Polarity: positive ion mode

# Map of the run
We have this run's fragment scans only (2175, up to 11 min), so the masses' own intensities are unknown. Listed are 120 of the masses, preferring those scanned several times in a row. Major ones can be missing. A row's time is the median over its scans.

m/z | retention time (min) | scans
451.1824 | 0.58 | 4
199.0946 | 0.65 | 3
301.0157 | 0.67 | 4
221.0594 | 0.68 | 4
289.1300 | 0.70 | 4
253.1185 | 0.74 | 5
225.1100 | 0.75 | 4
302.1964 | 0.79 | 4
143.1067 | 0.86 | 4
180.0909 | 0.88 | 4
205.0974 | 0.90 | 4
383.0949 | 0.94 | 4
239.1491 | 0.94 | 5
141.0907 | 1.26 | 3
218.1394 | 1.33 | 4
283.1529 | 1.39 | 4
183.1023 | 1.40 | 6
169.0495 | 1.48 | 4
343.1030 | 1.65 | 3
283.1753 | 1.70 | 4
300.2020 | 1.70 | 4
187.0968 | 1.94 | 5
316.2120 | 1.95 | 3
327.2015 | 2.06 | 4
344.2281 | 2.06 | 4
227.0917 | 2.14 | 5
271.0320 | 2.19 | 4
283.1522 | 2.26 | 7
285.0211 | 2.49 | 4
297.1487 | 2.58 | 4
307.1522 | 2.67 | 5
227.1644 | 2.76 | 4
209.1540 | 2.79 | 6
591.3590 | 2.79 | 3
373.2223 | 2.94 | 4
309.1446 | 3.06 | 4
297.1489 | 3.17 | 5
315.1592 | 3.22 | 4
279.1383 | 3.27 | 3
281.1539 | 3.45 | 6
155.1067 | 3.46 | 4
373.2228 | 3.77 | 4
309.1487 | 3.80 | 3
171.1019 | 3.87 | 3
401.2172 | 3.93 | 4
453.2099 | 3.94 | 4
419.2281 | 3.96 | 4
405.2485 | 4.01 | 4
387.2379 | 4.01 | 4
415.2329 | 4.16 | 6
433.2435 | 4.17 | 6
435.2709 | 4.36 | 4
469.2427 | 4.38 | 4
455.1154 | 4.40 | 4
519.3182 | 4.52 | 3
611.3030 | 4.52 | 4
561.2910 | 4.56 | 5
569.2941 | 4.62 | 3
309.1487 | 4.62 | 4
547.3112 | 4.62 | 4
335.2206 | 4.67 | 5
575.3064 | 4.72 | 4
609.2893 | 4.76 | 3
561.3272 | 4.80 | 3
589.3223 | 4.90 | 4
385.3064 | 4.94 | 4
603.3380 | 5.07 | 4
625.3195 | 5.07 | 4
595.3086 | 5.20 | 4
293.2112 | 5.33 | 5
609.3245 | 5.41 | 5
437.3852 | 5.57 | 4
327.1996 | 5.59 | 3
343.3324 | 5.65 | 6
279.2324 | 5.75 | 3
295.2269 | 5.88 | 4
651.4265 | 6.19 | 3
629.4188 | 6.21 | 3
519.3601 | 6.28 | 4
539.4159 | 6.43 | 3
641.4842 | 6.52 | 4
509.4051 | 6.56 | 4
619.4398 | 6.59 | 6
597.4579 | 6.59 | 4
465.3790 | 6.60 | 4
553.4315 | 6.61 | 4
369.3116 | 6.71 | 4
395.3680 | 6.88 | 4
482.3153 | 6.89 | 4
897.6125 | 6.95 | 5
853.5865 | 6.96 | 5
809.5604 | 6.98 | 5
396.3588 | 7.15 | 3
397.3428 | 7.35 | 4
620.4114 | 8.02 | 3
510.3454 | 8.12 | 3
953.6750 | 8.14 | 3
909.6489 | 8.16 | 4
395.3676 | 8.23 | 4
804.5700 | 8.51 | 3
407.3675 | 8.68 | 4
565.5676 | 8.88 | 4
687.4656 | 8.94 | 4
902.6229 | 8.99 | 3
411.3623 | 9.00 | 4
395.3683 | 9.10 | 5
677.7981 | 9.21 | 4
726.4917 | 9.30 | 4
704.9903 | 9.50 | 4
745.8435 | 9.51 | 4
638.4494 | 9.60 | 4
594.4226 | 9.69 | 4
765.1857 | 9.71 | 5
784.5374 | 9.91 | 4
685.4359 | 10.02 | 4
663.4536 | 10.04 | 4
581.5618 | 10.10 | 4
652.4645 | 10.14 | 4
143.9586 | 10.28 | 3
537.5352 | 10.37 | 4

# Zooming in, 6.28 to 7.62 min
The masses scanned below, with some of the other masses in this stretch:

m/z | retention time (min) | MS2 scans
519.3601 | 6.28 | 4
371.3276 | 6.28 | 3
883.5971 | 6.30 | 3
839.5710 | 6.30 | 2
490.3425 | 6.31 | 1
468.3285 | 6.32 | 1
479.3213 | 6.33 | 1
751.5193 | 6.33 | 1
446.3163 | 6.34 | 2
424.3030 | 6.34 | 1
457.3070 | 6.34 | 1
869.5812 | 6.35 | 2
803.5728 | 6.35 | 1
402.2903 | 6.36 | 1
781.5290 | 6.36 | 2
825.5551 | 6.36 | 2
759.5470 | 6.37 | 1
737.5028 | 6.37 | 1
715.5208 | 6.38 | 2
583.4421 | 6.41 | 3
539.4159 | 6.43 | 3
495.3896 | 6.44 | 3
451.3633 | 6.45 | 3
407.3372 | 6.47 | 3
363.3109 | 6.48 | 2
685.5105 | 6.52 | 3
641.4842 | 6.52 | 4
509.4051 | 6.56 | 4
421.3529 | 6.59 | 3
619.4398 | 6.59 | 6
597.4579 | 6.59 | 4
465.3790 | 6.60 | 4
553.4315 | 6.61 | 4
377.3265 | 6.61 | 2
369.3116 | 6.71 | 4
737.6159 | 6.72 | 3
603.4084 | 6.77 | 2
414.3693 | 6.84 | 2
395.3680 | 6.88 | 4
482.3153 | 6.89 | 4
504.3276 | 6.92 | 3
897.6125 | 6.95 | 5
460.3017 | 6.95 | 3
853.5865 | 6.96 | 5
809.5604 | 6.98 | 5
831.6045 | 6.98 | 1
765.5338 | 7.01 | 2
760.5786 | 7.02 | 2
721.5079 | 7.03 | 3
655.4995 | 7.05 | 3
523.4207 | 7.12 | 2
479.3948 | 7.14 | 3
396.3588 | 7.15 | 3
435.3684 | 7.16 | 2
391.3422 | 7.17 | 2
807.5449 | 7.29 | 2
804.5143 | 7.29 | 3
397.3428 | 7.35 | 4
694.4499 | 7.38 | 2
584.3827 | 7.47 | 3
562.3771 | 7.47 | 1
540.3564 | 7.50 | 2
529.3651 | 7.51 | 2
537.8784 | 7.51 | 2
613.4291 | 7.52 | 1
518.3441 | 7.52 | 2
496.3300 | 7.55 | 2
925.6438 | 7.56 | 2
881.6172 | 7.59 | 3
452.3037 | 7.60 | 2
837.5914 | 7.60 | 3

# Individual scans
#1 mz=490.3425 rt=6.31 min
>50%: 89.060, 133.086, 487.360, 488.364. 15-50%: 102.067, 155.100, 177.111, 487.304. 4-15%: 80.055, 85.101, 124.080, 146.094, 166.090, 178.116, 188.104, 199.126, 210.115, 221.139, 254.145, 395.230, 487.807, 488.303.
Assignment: Small ions: 89.060 C4H9O2+.

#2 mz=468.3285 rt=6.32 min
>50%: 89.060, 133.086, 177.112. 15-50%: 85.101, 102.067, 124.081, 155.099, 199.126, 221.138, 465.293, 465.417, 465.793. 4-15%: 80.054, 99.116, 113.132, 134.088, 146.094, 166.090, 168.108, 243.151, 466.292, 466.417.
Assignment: Small ions: 99.116 C7H15+, 89.060 C4H9O2+, 85.101 C6H13+.

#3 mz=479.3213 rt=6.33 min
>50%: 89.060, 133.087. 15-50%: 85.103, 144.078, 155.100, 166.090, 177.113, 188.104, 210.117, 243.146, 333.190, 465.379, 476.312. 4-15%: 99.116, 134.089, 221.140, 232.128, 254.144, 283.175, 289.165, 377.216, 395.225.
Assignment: Small ions: 89.060 C4H9O2+.

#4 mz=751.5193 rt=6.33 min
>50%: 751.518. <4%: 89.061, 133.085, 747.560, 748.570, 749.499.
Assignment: Best ion formula, uncertain: C43H77O6P2+. A better scan would help confirm this.

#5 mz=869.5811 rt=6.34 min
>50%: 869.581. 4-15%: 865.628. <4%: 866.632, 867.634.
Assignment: Best ion formula, uncertain: C42H86NaO16+. This ion alone may not settle the call.

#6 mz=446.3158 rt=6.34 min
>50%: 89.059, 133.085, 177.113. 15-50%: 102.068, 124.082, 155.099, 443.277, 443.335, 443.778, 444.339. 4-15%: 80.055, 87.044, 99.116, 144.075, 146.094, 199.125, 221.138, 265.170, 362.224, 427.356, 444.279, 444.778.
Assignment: Small ions: 87.044 C4H7O2+.

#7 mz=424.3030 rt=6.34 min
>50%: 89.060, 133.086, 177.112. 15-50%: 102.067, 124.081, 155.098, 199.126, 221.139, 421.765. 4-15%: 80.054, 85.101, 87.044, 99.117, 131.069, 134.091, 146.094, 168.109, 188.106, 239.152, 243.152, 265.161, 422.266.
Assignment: Small ions: 99.117 C7H15+, 89.060 C4H9O2+, 87.044 C4H7O2+.

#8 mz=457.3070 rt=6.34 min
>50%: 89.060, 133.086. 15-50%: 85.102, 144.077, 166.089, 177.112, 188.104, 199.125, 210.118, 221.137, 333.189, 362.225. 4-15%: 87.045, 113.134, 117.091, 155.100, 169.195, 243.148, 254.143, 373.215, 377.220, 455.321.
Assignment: Small ions: 169.195 C12H25+, 144.077 C5H10N3O2+, 117.091 C6H13O2+, 89.060 C4H9O2+.

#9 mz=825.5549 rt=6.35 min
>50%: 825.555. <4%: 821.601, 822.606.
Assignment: Best ion formula, uncertain: C40H82NaO15+. This ion alone may not settle the call.

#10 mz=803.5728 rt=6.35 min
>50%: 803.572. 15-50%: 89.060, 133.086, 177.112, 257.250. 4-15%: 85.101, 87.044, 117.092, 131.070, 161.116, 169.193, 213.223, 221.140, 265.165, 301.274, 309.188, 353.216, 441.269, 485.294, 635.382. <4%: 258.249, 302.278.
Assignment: Tentatively CCCCCCCCCCCCOCCOCCOCCOCCOCCOCCOCCOCCOCCOCCOCCOCCOCCOCCO or a related isomer (C40H82O15, [M+H]+). (p = 0.51).
Candidates for C40H82O15 [M+H]+, with the chance of each: CCCCCCCCCCCCOCCOCCOCCOCCOCCOCCOCCOCCOCCOCCOCCOCCOCCOCCO, p=0.38 | not listed, p=0.62
Assigned peaks: 85.101: C6H13+ | 87.044: C4H7O2+ | 89.060: C4H9O2+ | 117.092: C6H13O2+ | 131.070: C6H11O3+ | 265.165: C12H25O6+ | 301.274: C18H37O3+ | 441.269: C20H41O10+ | 803.572: C40H83O15+ precursor

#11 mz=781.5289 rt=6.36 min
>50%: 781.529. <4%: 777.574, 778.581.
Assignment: Best ion formula, uncertain: C38H78NaO14+. This ion alone may not settle the call.

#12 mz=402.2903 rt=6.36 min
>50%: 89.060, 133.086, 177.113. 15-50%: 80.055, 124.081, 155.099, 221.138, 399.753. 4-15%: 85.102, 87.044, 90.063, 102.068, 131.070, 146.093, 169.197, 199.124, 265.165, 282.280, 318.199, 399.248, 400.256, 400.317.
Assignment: Small ions: 89.060 C4H9O2+, 87.044 C4H7O2+, 85.102 C6H13+.

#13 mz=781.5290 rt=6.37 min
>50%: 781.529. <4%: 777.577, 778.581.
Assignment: Best ion formula, uncertain: C38H78NaO14+. This ion alone may not settle the call.

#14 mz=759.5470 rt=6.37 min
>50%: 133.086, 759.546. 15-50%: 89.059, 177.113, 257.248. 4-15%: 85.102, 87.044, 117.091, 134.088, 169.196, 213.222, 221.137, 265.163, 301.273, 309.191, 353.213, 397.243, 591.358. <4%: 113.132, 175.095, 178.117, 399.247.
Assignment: Tentatively CCCCCCCCCCCCOCCOCCOCCOCCOCCOCCOCCOCCOCCOCCOCCOCCOCCO or a related isomer (C38H78O14, [M+H]+). (p = 0.51). Class: Organooxygen compounds.
Candidates for C38H78O14 [M+H]+, with the chance of each: CCCCCCCCCCCCOCCOCCOCCOCCOCCOCCOCCOCCOCCOCCOCCOCCOCCO, p=0.38 | not listed, p=0.62
Assigned peaks: 85.102: C6H13+ | 87.044: C4H7O2+ | 89.059: C4H9O2+ | 113.132: C8H17+ | 117.091: C6H13O2+ | 169.196: C12H25+ | 213.222: C14H29O+ | 257.248: C16H33O2+ | 301.273: C18H37O3+ | 309.191: C14H29O7+ | 397.243: C18H37O9+ | 591.358: C26H55O14+ | 759.546: C38H79O14+ precursor

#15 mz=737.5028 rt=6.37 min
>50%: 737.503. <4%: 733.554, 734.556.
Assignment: Best ion formula, uncertain: C36H74NaO13+. A better scan would help confirm this.

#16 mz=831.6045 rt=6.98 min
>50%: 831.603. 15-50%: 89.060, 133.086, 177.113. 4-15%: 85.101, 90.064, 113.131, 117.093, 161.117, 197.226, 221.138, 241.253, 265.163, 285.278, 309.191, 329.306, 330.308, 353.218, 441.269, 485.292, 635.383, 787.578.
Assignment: Best ion formula, uncertain: C42H87O15+. (p = 0.56).
Candidates for C42H86O15 [M+H]+, with the chance of each: CCCCCCCCCCCCCCOCCOCCOCCOCCOCCOCCOCCOCCOCCOCCOCCOCCOCCOCCO, p=0.38 | not listed, p=0.62
Assigned peaks: 85.101: C6H13+ | 89.060: C4H9O2+ | 161.117: C8H17O3+ | 197.226: C14H29+ | 221.138: C10H21O5+ | 241.253: C16H33O+ | 309.191: C14H29O7+ | 329.306: C20H41O3+ | 441.269: C20H41O10+ | 787.578: C40H83O14+ | 831.603: C42H87O15+ precursor

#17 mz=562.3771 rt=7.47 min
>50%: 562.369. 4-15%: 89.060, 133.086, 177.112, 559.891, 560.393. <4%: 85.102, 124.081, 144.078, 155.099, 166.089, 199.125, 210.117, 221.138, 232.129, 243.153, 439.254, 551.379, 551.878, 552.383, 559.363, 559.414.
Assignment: Small ions: 89.060 C4H9O2+.

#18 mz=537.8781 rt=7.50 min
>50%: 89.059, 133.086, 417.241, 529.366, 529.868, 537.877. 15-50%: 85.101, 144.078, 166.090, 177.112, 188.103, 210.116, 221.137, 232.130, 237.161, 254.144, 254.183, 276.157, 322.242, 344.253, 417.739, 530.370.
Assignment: No confident match or formula.

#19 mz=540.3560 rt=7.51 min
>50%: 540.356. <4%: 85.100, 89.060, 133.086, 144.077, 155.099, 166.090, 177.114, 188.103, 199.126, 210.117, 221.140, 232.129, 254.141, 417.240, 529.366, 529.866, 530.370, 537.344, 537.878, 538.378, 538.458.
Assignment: Small ions: 144.077 C5H10N3O2+, 89.060 C4H9O2+.

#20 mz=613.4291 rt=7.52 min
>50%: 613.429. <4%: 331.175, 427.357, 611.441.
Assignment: Ion C32H62NaO9+, likely [M+Na]+ of C32H62O9; structure open. A better scan would help confirm this. (p = 0.77).
Candidates for C32H62O9 [M+Na]+, with the chance of each: CCCCCCCCC=CCCCCCCCC(=O)OCCOCCOCCOCCOCCOCCOCCO (in silico), p=0.13 | not listed, p=0.87
Assigned peaks: 331.175: C16H27O7+ | 427.357: C29H47O2+ | 613.429: C32H62NaO9+ precursor

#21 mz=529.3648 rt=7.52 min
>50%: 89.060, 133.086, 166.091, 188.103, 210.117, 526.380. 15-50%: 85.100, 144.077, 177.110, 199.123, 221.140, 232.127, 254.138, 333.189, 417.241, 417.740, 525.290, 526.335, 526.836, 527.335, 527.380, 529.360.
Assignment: Small ions: 144.077 C5H10N3O2+, 89.060 C4H9O2+.

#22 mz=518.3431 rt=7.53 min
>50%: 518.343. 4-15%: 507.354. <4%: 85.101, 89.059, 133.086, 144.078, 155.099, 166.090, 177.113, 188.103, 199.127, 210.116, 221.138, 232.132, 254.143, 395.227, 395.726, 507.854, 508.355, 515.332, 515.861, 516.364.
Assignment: Small ions: 85.101 C6H13+.

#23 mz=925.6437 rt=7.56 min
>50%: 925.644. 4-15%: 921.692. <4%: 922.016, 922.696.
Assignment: Best ion formula, uncertain: C46H94NaO16+. This ion alone may not settle the call.

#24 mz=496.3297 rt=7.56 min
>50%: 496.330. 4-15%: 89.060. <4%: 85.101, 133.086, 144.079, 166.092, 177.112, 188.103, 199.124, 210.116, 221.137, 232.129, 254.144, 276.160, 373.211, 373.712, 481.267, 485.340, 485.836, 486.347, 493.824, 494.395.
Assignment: Small ions: 89.060 C4H9O2+, 85.101 C6H13+.

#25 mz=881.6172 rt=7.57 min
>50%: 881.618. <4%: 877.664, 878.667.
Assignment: Ion formula C44H90NaO15+; adduct and structure open. This ion alone may not settle the call.

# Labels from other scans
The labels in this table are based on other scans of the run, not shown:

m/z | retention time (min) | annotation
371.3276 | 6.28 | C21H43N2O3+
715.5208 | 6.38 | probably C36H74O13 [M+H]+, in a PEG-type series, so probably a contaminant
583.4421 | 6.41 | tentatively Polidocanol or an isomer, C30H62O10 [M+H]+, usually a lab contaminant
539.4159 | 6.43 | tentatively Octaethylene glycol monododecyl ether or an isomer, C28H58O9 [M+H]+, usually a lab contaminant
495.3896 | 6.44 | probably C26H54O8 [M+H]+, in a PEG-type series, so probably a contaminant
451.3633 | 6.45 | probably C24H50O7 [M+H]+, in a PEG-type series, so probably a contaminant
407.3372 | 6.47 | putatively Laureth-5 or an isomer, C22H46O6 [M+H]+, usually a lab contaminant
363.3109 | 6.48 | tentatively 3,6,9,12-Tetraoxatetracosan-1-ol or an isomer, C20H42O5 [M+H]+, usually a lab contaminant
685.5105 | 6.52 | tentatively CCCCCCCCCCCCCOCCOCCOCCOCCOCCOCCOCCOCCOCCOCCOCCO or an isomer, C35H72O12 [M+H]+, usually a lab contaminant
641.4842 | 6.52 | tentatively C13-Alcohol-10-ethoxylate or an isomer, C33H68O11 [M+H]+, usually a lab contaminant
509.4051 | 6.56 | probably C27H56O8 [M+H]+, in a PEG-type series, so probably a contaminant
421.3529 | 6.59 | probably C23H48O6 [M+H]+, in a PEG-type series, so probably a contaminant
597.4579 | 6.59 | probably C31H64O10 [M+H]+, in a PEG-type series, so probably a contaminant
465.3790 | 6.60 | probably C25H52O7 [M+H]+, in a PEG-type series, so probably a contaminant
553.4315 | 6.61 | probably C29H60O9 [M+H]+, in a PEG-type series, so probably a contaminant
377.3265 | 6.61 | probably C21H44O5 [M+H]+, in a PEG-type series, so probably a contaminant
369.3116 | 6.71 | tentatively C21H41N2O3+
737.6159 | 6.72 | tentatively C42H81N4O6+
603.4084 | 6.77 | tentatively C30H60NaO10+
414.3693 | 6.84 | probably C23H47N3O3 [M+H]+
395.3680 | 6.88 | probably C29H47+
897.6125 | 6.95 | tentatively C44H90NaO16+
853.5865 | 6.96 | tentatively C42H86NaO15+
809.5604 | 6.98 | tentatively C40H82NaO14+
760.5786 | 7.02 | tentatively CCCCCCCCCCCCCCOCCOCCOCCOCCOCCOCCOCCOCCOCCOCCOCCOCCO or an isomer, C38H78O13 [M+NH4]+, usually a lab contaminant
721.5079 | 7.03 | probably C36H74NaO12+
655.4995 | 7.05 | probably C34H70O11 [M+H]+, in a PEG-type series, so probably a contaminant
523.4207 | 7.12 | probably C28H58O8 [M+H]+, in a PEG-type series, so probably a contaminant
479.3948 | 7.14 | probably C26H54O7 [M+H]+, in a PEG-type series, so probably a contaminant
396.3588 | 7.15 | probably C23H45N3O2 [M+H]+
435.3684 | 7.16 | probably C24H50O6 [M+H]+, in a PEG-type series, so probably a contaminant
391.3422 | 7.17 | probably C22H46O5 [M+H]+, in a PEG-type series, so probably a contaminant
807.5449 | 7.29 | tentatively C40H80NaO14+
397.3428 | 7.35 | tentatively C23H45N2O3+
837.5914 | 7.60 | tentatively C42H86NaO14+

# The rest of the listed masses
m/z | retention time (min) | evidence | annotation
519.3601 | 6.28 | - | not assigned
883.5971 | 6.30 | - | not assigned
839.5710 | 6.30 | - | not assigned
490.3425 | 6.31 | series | likely a PEG-type polymer or detergent, in a series with steps of C2H4O
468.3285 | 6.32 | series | likely a PEG-type polymer or detergent, in a series with steps of C2H4O
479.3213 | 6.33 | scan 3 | not assigned
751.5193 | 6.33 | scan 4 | tentatively C43H77O6P2+
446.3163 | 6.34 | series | likely a PEG-type polymer or detergent, in a series with steps of C2H4O
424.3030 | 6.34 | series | likely a PEG-type polymer or detergent, in a series with steps of C2H4O
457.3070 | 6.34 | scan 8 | not assigned
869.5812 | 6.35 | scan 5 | tentatively C42H86NaO16+, in a PEG-type series, so probably a contaminant
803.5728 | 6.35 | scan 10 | tentatively CCCCCCCCCCCCOCCOCCOCCOCCOCCOCCOCCOCCOCCOCCOCCOCCOCCOCCO or an isomer, C40H82O15 [M+H]+, usually a lab contaminant
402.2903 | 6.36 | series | likely a PEG-type polymer or detergent, in a series with steps of C2H4O
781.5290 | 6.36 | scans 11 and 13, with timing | probably [M+Na]+ of the molecule that gives 759.5470 (C38H78O14), usually a lab contaminant
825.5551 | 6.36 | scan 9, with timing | probably [M+Na]+ of the molecule that gives 803.5728 (C40H82O15), usually a lab contaminant
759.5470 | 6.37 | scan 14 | tentatively CCCCCCCCCCCCOCCOCCOCCOCCOCCOCCOCCOCCOCCOCCOCCOCCOCCO or an isomer, C38H78O14 [M+H]+, usually a lab contaminant
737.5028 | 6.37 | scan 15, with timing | probably [M+Na]+ of the molecule that gives 715.5208 (C36H74O13), in a PEG-type series, so probably a contaminant
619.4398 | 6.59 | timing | probably [M+Na]+ of the molecule that gives 597.4579 (C31H64O10), in a PEG-type series, so probably a contaminant
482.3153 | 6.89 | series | likely a PEG-type polymer or detergent, in a series with steps of C2H4O
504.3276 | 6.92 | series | likely a PEG-type polymer or detergent, in a series with steps of C2H4O
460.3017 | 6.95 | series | likely a PEG-type polymer or detergent, in a series with steps of C2H4O
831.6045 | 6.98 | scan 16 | tentatively C42H87O15+, in a PEG-type series, so probably a contaminant
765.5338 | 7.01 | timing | probably [M+Na]+ of the molecule that gives 760.5786 (C38H78O13), usually a lab contaminant
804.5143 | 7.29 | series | likely a PEG-type polymer or detergent, in a series with steps of C2H4O
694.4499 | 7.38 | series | likely a PEG-type polymer or detergent, in a series with steps of C2H4O
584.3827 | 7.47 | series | likely a PEG-type polymer or detergent, in a series with steps of C2H4O
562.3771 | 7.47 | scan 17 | not assigned
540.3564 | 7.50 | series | likely a PEG-type polymer or detergent, in a series with steps of C2H4O
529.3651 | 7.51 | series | likely a PEG-type polymer or detergent, in a series with steps of C2H4O
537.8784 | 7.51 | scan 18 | not assigned
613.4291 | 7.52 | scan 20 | probably C32H62O9 [M+Na]+
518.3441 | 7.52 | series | likely a PEG-type polymer or detergent, in a series with steps of C2H4O
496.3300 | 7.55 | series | likely a PEG-type polymer or detergent, in a series with steps of C2H4O
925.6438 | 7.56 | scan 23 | tentatively C46H94NaO16+
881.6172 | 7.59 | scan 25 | probably C44H90NaO15+
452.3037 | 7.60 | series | likely a PEG-type polymer or detergent, in a series with steps of C2H4O

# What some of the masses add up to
- At 6.35 min, 2 masses probably come from one molecule, tentatively CCCCCCCCCCCCOCCOCCOCCOCCOCCOCCOCCOCCOCCOCCOCCOCCOCCOCCO or an isomer (C40H82O15), usually a lab contaminant: 803.5728 [M+H]+ and 825.5551 [M+Na]+.
- At 6.37 min, 2 masses probably come from one molecule, tentatively CCCCCCCCCCCCOCCOCCOCCOCCOCCOCCOCCOCCOCCOCCOCCOCCOCCO or an isomer (C38H78O14), usually a lab contaminant: 759.5470 [M+H]+ and 781.5290 [M+Na]+.
- At 6.38 min, 2 masses probably come from one molecule, C36H74O13, in a PEG-type series, so probably a contaminant: 715.5208 [M+H]+ and 737.5028 [M+Na]+.
- At 6.59 min, 2 masses probably come from one molecule, C31H64O10, in a PEG-type series, so probably a contaminant: 597.4579 [M+H]+ and 619.4398 [M+Na]+.
- At 7.02 min, 2 masses probably come from one molecule, tentatively CCCCCCCCCCCCCCOCCOCCOCCOCCOCCOCCOCCOCCOCCOCCOCCOCCO or an isomer (C38H78O13), usually a lab contaminant: 760.5786 [M+NH4]+ and 765.5338 [M+Na]+.